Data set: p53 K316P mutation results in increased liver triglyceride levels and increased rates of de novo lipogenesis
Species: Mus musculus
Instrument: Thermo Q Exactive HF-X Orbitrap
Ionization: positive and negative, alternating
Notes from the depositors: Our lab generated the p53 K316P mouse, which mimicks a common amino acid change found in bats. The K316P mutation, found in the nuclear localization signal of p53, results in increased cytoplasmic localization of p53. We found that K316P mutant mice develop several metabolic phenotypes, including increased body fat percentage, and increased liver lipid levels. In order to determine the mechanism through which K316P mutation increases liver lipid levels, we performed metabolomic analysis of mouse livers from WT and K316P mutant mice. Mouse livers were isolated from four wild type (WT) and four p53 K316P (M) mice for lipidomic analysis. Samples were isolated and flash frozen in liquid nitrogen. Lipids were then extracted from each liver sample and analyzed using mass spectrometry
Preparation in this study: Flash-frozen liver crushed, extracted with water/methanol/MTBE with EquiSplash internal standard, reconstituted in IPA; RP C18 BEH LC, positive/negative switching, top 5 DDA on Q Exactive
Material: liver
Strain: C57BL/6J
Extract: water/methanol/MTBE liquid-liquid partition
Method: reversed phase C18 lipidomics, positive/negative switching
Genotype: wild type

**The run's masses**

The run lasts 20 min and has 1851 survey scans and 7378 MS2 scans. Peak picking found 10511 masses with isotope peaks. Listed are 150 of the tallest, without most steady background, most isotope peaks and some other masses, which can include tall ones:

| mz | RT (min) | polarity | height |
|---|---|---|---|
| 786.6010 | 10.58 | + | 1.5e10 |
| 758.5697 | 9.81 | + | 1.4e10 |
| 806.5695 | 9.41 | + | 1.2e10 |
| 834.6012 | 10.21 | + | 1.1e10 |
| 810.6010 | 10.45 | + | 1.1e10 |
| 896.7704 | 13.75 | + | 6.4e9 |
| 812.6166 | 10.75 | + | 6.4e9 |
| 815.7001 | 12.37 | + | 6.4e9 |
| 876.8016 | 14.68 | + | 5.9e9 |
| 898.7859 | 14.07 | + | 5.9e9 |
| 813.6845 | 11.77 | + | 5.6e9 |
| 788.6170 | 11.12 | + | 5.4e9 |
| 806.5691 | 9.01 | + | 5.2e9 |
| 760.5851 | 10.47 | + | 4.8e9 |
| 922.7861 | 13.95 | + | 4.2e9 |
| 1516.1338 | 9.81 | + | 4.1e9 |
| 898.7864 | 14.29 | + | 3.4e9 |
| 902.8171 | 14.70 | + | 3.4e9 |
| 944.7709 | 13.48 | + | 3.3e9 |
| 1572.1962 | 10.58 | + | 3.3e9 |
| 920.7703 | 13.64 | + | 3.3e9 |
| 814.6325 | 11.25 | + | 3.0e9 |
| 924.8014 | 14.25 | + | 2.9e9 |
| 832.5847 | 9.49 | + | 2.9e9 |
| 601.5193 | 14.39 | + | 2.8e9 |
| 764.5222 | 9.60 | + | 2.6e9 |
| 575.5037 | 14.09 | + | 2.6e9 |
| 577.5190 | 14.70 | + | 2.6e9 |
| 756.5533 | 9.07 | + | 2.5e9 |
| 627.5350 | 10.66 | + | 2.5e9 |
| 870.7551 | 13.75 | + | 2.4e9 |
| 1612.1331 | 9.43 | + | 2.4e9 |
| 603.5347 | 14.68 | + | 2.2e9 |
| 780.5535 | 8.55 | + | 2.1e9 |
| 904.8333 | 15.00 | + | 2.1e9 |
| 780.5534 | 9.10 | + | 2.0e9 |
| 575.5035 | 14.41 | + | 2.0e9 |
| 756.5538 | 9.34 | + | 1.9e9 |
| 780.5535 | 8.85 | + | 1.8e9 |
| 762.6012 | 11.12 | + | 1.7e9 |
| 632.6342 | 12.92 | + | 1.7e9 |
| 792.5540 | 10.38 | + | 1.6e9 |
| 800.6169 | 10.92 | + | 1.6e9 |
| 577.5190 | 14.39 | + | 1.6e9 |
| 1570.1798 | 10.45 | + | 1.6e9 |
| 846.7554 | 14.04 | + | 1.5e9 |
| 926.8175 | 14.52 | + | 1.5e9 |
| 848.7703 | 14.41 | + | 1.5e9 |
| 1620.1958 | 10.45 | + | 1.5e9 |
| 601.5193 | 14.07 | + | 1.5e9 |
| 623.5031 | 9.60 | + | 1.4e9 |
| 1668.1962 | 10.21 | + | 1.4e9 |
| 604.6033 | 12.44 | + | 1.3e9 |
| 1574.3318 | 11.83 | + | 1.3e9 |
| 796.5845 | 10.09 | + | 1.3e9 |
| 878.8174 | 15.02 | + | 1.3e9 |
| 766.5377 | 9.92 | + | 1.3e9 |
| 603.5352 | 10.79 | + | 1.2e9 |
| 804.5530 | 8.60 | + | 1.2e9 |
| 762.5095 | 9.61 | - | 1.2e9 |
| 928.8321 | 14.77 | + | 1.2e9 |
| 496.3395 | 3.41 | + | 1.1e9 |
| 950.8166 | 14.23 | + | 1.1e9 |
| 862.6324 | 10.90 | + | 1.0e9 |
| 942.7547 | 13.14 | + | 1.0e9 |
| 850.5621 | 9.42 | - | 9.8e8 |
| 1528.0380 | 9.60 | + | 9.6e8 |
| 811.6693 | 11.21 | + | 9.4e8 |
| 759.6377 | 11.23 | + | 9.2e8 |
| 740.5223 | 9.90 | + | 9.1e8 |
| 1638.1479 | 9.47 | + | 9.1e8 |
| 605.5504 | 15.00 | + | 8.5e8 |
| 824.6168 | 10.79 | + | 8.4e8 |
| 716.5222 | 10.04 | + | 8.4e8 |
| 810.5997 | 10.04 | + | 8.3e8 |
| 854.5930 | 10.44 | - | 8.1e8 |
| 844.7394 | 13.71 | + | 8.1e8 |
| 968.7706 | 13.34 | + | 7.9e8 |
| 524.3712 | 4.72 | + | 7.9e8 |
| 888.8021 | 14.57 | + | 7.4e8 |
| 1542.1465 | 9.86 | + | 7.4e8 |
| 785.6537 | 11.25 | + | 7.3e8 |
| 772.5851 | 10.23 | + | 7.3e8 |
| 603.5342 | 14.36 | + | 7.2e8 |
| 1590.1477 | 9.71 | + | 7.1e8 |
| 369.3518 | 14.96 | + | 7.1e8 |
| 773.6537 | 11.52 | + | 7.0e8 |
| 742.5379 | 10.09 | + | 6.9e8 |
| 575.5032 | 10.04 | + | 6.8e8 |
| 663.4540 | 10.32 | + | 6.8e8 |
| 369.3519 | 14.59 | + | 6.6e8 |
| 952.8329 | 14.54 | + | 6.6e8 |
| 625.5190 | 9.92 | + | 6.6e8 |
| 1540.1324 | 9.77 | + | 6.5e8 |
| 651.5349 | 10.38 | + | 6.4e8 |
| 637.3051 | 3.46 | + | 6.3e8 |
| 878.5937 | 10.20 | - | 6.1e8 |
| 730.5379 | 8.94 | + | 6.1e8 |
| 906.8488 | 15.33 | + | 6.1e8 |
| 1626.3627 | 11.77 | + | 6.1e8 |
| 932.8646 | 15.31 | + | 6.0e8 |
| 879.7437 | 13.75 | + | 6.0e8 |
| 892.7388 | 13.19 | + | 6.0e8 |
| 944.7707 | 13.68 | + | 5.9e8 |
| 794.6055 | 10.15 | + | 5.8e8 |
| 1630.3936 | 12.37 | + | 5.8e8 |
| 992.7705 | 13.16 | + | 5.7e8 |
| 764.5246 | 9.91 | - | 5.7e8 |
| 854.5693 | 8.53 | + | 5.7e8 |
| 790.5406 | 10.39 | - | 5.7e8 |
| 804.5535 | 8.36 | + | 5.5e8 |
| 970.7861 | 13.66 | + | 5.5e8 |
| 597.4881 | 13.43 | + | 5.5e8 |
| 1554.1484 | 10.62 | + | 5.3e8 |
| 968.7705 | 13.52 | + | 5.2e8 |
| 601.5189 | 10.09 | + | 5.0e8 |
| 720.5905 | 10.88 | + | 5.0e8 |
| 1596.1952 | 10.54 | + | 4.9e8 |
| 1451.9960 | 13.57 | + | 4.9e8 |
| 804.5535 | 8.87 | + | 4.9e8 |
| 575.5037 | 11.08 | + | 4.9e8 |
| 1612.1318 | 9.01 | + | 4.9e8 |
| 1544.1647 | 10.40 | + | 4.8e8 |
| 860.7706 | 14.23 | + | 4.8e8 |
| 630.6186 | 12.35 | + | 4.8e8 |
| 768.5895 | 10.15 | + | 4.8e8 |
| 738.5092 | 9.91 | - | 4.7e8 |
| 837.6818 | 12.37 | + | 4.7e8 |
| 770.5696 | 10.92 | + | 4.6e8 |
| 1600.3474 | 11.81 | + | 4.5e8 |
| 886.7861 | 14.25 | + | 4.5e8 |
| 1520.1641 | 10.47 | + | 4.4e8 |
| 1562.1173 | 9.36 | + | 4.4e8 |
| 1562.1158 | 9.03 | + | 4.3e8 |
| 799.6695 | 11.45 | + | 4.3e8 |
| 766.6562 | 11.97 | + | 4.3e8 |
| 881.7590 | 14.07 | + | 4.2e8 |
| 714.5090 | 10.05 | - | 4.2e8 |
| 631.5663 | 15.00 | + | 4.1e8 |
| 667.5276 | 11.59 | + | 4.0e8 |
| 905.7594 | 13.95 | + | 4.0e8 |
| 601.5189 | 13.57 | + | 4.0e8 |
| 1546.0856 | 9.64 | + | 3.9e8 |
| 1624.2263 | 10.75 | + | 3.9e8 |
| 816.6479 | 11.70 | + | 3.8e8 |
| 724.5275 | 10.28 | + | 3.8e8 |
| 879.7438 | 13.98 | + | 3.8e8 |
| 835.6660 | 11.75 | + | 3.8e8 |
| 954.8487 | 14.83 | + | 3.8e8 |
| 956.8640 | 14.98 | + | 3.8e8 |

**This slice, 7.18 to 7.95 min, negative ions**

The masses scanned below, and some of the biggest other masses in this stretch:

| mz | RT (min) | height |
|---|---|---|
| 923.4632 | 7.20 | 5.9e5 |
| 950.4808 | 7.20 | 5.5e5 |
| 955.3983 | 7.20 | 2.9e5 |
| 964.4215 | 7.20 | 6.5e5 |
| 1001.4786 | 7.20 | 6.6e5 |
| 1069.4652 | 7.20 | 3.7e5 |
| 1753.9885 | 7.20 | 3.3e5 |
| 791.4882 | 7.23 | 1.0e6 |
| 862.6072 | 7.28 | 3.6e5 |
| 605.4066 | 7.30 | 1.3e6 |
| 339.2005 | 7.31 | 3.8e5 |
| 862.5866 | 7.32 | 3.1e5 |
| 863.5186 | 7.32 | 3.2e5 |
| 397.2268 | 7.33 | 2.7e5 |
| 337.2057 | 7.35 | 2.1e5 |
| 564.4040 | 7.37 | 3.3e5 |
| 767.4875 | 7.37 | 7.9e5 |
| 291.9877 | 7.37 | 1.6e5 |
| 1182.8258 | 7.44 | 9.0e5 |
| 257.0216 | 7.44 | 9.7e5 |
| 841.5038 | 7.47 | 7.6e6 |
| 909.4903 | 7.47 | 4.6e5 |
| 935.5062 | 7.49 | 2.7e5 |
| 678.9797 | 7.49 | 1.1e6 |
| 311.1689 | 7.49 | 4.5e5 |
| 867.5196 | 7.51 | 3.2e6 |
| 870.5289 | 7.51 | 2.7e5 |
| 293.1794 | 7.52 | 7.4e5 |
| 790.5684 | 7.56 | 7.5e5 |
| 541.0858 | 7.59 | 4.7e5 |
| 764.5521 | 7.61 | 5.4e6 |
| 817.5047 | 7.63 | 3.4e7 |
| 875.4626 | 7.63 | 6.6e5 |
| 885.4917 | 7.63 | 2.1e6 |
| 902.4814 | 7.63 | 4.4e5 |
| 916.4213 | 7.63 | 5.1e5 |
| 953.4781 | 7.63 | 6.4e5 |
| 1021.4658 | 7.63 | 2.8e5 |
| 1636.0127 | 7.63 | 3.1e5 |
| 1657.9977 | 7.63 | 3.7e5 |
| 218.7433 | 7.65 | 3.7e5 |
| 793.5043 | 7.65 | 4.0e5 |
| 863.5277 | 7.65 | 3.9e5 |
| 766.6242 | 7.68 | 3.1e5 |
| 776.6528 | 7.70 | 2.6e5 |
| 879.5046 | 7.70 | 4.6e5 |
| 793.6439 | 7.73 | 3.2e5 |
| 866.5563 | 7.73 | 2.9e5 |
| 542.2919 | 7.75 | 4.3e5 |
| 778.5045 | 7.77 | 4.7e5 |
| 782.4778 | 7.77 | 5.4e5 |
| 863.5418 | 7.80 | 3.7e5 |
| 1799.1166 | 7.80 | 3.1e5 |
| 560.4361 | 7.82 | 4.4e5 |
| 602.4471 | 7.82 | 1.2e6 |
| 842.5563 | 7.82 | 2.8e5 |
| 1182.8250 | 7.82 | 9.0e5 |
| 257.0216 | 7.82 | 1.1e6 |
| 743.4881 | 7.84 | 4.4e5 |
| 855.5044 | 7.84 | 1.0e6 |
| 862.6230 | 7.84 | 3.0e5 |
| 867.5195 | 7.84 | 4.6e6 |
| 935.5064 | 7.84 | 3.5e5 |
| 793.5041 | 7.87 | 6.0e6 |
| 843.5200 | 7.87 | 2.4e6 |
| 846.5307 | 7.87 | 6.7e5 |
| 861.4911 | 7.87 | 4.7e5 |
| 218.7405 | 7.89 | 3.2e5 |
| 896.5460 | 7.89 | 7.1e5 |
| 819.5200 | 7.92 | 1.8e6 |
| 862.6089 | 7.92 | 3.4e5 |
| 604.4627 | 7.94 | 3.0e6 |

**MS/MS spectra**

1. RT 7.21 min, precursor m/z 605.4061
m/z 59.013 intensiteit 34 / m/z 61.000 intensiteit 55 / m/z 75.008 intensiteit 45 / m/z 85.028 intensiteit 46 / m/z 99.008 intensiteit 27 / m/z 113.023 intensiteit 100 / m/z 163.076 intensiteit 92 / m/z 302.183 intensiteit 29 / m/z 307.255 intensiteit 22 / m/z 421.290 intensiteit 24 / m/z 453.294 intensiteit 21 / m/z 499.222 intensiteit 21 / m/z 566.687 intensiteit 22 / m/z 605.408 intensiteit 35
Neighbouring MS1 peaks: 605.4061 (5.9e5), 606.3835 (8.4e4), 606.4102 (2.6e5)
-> Ion formula probably C35H57O8-. A better scan would help confirm this.

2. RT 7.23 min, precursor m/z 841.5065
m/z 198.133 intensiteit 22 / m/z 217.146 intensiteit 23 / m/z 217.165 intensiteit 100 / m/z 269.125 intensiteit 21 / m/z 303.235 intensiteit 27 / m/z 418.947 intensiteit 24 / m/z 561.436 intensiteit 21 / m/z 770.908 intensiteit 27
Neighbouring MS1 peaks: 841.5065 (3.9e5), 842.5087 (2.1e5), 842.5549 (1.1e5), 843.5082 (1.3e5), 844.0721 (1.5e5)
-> The ion is C48H74O10P-. A better scan would help confirm this. Some main peaks are unassigned, so the spectrum may be mixed.

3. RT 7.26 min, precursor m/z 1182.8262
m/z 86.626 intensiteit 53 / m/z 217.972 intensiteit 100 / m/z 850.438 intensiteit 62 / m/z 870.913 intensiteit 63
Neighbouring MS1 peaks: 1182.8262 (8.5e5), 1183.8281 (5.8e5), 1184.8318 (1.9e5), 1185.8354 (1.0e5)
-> Ion formula probably C62H108N11O11-. Another ion of the same compound would help confirm this. Some main peaks are unassigned, so the spectrum may be mixed.

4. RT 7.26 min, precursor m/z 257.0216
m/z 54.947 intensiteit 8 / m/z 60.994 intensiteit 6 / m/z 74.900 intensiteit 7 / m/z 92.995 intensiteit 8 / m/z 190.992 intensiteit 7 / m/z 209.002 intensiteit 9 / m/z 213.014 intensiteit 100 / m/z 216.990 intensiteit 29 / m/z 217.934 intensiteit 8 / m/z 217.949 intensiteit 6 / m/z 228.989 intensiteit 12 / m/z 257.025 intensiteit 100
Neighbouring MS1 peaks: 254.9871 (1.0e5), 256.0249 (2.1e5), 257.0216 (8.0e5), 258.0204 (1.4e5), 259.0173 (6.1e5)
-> Probably not a sample metabolite as such: nickel adduct ion, NiC6H16N2O3Cl-. A better scan would help confirm this.

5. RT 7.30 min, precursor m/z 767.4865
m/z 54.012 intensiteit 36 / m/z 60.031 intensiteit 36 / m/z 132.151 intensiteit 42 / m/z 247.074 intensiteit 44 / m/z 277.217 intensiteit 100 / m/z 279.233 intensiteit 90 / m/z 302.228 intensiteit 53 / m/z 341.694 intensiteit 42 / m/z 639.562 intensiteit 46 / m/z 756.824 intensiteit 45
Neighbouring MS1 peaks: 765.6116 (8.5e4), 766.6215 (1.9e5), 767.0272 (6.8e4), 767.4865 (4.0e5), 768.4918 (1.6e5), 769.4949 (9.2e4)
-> Ion formula probably C42H72O10P-.

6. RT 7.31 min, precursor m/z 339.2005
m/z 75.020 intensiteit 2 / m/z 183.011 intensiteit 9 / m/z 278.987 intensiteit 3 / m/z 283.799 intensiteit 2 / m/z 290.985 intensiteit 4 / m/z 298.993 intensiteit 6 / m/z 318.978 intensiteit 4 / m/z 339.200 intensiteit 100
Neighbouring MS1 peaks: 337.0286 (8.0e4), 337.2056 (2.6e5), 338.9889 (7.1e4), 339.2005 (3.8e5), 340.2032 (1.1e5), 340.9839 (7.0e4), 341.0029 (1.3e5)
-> C19H31O3S-; most likely C19H32O3S as [M-H]-. No structure assigned.

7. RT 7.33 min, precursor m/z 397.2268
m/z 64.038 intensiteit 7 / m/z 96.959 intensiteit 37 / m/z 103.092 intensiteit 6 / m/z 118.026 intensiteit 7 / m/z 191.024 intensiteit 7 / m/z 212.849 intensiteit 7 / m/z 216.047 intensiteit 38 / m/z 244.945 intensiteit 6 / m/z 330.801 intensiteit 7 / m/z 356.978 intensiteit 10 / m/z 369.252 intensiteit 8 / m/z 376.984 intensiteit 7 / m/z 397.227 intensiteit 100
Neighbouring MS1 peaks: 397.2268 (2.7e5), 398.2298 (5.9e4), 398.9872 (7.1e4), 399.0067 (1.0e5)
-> The ion is C18H37O7S-. Another ion of the same compound would help confirm this.

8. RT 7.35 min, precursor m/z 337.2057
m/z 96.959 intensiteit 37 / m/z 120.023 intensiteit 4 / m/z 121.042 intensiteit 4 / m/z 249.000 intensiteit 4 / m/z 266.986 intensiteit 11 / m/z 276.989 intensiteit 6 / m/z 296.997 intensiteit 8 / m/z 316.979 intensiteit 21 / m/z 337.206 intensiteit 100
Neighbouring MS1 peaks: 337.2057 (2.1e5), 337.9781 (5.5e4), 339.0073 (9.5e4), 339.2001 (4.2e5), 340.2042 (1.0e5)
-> The ion is C16H33O5S-.

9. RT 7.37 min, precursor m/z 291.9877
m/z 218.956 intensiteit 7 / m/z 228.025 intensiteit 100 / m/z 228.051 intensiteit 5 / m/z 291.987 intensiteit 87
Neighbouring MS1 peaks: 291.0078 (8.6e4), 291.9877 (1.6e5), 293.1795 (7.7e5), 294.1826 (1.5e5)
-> The ion is C8H4F6NO2S-. A better scan would help confirm this.

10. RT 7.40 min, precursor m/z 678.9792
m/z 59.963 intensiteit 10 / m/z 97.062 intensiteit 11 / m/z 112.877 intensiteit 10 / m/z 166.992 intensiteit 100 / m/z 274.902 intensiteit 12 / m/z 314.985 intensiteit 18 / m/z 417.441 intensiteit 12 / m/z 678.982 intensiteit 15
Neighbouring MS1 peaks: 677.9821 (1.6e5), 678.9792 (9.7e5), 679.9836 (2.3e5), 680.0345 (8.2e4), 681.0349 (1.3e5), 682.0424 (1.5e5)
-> Likely inorganic or metal-containing ion. A better scan would help confirm this.

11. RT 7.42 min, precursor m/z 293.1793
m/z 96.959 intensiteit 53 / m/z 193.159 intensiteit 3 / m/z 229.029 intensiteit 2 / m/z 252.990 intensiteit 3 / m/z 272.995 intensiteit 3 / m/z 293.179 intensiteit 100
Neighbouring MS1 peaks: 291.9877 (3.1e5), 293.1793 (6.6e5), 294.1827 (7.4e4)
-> C14H29O4S-; most likely C14H30O4S as [M-H]-. No structure assigned.

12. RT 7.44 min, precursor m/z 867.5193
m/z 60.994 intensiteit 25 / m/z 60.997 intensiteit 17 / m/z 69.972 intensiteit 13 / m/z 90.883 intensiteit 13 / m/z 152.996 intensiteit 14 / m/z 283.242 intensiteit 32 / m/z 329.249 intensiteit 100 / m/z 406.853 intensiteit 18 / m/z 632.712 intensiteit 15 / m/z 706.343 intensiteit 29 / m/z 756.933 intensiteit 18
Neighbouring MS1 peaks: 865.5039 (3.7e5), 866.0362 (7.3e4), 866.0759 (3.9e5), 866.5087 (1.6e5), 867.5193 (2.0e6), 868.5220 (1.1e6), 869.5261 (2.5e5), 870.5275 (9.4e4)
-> Ion formula probably C50H76O10P-.

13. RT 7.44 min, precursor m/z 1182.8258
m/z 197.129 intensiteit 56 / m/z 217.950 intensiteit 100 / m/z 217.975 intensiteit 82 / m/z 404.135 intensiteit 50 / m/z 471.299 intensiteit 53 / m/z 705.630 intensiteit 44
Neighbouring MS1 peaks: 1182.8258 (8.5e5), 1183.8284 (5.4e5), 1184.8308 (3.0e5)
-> Ion formula probably C62H108N11O11-. Another ion of the same compound would help confirm this.
Peak formulas, by exact mass: 197.129 C8H15N5O-•

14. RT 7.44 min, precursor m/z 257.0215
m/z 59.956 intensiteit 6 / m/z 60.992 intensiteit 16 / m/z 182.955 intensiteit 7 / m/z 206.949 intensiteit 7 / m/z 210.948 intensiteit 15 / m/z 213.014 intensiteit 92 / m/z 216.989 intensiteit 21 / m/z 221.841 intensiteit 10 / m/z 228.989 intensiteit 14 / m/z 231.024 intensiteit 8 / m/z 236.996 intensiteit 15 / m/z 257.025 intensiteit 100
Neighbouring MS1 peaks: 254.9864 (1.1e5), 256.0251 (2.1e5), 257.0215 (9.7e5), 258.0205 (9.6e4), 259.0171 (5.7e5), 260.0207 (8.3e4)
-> Probably not a sample metabolite as such: nickel adduct ion, NiC6H16N2O3Cl-. A better scan would help confirm this.

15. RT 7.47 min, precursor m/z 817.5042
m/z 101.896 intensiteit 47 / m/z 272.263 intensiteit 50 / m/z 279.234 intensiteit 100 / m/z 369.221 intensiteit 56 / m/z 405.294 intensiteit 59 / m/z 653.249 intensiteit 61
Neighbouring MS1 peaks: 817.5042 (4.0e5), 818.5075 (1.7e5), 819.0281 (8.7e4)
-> Ion formula probably C46H74O10P-.
Peak formulas, by exact mass: 279.234 C18H31O2- | 369.221 C20H34O4P-

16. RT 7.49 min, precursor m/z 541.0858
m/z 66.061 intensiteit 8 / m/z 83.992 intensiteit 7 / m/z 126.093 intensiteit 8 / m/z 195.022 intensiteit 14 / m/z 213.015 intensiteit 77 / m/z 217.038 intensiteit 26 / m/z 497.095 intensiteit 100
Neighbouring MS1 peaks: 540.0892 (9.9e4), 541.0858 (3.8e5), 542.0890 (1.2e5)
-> Low-mass fragments fit 126.093 C7H12NO-. Tentative formulas, best first: C30H16F3N2O3S-, score 0.24. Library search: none.

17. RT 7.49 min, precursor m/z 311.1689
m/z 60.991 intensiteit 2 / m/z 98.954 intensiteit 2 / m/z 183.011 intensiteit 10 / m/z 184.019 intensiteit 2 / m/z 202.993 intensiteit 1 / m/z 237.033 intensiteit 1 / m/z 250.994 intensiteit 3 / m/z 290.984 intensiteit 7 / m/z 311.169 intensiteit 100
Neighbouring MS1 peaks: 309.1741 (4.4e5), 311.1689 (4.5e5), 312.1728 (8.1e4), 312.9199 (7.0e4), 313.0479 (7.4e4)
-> The ion is C17H27O3S-.

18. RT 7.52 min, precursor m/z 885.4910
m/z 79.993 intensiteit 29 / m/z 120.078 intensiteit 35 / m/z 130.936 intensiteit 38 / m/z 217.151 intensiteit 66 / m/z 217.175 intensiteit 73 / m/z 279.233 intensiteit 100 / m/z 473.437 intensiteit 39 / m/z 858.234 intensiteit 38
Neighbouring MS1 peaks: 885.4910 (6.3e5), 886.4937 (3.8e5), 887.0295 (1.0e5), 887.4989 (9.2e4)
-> Comes out with scan 15, and together they fit one molecule, C46H75O10P, as [M-H]- there and [M-H+HCOONa]- here. The ion is then C47H75NaO12P-.

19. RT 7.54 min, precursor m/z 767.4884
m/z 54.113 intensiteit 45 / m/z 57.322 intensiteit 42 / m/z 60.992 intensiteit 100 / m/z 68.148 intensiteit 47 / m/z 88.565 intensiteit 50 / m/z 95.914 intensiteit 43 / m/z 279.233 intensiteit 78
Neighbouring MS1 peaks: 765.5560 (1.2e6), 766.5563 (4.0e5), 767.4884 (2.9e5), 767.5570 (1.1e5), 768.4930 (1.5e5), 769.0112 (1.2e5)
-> Ion formula probably C42H72O10P-. Some main peaks are unassigned, so the spectrum may be mixed.

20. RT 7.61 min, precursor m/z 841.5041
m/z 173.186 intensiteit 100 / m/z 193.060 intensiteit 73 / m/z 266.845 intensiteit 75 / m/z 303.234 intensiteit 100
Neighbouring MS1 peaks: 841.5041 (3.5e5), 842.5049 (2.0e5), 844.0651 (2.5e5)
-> Ion formula probably C48H74O10P-. Some main peaks are unassigned, so the spectrum may be mixed.

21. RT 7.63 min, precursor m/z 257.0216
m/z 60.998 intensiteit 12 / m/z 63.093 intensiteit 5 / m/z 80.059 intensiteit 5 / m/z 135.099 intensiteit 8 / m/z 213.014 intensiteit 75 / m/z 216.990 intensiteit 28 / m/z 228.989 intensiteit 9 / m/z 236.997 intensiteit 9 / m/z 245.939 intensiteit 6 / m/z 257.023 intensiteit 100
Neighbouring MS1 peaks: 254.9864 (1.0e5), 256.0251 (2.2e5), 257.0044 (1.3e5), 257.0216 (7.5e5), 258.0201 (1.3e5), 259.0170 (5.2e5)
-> Probably not a sample metabolite as such: nickel adduct ion, NiC6H16N2O3Cl-. A better scan would help confirm this.

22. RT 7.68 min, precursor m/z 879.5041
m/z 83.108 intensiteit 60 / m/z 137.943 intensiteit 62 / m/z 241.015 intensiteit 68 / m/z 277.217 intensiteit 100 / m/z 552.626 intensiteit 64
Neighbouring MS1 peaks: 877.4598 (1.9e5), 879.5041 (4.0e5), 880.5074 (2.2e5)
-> Ion formula probably C47H76O13P-. Some main peaks are unassigned, so the spectrum may be mixed.

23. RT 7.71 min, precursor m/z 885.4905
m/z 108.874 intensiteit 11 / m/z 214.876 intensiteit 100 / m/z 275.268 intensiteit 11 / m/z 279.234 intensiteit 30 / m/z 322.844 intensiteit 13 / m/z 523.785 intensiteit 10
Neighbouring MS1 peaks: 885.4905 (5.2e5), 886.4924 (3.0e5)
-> This mass peaks at the same time as that of scan 15, and together they fit one molecule, C46H75O10P, as [M-H]- there and [M-H+HCOONa]- here. So this ion is probably C47H75NaO12P-.

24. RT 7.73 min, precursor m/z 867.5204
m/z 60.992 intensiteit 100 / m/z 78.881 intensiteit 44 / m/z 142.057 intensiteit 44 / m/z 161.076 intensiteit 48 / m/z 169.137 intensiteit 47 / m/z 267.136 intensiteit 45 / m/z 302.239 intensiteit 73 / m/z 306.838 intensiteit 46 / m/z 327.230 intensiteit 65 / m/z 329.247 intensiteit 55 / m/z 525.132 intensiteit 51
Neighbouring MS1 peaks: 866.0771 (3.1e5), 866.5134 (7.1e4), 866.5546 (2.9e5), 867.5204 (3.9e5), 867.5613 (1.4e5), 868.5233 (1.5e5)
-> Ion formula probably C50H76O10P-.

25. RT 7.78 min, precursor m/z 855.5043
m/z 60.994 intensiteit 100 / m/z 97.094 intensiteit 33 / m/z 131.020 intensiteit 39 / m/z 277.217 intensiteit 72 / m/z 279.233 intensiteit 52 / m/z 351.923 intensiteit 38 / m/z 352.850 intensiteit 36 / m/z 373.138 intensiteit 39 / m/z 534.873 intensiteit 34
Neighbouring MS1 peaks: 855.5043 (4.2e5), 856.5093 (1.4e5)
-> Probably PI 36:5, C45H77O13P, as [M-H]-.

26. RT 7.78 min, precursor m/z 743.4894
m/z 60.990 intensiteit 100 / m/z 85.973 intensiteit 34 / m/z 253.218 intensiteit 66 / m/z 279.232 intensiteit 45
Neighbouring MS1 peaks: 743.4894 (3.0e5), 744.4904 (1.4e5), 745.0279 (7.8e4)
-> Ion formula probably C40H72O10P-. Some main peaks are unassigned, so the spectrum may be mixed.

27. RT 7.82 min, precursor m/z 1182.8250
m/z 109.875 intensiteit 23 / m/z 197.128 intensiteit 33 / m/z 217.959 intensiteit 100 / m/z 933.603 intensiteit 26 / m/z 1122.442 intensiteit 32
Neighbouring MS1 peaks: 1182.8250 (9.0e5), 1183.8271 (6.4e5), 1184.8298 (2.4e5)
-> Ion formula probably C62H108N11O11-. Another ion of the same compound would help confirm this.

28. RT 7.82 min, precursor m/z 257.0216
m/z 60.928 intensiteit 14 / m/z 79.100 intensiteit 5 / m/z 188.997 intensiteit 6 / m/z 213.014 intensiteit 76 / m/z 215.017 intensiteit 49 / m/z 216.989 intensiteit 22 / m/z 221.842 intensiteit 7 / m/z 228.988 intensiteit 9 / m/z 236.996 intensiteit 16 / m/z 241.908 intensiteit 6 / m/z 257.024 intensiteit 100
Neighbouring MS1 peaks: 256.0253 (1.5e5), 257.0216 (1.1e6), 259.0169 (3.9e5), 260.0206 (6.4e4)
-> Probably not a sample metabolite as such: nickel adduct ion, NiC6H16N2O3Cl-. A better scan would help confirm this.

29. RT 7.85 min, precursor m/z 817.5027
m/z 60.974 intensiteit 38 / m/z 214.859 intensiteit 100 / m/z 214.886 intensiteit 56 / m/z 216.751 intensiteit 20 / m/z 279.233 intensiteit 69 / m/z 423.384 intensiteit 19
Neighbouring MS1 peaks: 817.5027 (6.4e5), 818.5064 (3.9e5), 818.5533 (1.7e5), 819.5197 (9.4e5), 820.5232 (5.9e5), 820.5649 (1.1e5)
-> Ion formula probably C46H74O10P-. Some main peaks are unassigned, so the spectrum may be mixed.

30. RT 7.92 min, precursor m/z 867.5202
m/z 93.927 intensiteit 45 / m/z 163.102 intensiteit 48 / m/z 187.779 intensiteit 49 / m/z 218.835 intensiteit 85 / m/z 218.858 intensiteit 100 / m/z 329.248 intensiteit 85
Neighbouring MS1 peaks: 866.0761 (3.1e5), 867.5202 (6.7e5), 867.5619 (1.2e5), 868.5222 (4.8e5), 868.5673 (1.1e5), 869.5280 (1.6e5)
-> Ion formula probably C50H76O10P-. A better scan would help confirm this. Some main peaks are unassigned, so the spectrum may be mixed.

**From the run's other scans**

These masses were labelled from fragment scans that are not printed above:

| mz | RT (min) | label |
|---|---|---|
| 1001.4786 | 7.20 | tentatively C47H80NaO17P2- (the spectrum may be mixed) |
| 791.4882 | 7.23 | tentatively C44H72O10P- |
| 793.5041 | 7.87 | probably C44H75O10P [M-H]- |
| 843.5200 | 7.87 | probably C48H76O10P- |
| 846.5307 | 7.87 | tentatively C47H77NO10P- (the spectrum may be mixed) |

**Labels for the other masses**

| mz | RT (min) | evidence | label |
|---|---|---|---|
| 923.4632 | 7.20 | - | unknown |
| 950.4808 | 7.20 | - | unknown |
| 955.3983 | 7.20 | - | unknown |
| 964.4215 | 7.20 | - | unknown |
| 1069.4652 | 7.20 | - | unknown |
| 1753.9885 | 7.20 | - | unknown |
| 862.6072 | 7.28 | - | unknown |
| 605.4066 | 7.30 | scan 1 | tentatively C35H57O8- |
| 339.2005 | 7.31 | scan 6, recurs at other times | probably C19H32O3S [M-H]- (perhaps background, or a peak's tail) |
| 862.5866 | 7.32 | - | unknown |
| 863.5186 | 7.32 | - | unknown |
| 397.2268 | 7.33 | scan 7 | probably C18H37O7S- |
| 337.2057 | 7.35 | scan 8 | probably C16H33O5S- |
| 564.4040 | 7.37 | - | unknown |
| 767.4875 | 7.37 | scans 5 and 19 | tentatively C42H72O10P- |
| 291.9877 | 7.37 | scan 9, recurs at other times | probably C8H4F6NO2S- (perhaps background, or a peak's tail) |
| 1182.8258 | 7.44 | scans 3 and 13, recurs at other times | tentatively C62H108N11O11- (the spectrum may be mixed) (perhaps background, or a peak's tail) |
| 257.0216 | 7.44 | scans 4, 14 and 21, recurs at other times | probably a nickel adduct ion (perhaps background, or a peak's tail) |
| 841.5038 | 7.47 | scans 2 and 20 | probably C48H74O10P- (the spectrum may be mixed) |
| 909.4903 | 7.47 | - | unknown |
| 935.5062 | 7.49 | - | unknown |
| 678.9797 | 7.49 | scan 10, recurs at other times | probably an inorganic or metal-containing ion (perhaps background, or a peak's tail) |
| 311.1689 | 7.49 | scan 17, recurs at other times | probably C17H27O3S- (perhaps background, or a peak's tail) |
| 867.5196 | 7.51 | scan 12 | tentatively C50H76O10P- |
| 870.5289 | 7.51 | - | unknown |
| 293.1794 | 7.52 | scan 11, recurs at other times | probably C14H30O4S [M-H]- (perhaps background, or a peak's tail) |
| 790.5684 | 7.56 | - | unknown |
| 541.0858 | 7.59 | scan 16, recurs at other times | unknown (perhaps background, or a peak's tail) |
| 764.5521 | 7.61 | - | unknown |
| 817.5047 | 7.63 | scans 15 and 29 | tentatively C46H74O10P-, which with 885.4917, 1636.0127 and 1657.9977 fits [M-H]- of C46H75O10P |
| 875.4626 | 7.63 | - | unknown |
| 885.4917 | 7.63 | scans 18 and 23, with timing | probably [M-H+HCOONa]- of the molecule that gives 817.5047 (tentatively C46H75O10P) |
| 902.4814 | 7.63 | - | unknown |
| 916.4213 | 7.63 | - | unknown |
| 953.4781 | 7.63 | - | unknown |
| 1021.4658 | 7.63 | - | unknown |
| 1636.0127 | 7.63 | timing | probably [2M-H]- of the molecule that gives 817.5047 (tentatively C46H75O10P) |
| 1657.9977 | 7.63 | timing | probably [2M+Na-2H]- of the molecule that gives 817.5047 (tentatively C46H75O10P) |
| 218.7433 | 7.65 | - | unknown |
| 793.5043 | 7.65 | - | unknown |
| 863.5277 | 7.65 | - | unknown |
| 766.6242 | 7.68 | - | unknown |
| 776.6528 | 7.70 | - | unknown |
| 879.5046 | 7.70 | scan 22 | tentatively C47H76O13P- (the spectrum may be mixed) |
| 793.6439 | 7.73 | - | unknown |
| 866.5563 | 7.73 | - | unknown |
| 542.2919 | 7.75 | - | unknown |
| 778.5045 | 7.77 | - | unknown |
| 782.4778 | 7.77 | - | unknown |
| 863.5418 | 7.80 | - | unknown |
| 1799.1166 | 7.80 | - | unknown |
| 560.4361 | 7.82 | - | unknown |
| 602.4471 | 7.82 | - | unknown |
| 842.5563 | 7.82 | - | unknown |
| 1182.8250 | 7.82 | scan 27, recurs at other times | tentatively C62H108N11O11- (perhaps background, or a peak's tail) |
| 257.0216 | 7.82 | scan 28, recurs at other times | probably a nickel adduct ion (perhaps background, or a peak's tail) |
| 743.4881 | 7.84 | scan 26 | tentatively C40H72O10P- (the spectrum may be mixed) |
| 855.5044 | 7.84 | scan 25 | likely PI 36:5, C45H77O13P [M-H]- |
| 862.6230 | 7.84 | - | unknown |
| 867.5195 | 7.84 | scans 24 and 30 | tentatively C50H76O10P- |
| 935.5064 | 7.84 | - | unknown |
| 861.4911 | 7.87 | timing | probably [M-H+HCOONa]- of the molecule that gives 793.5041 (C44H75O10P) |
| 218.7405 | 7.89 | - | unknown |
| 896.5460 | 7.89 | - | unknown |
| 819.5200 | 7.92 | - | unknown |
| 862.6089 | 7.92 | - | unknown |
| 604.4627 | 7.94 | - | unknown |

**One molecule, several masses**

- At 7.63 min, 4 masses probably come from one molecule, C46H75O10P: 817.5047 [M-H]-, 885.4917 [M-H+HCOONa]-, 1636.0127 [2M-H]- and 1657.9977 [2M+Na-2H]-.
- At 7.87 min, 2 masses probably come from one molecule, C44H75O10P: 793.5041 [M-H]- and 861.4911 [M-H+HCOONa]-.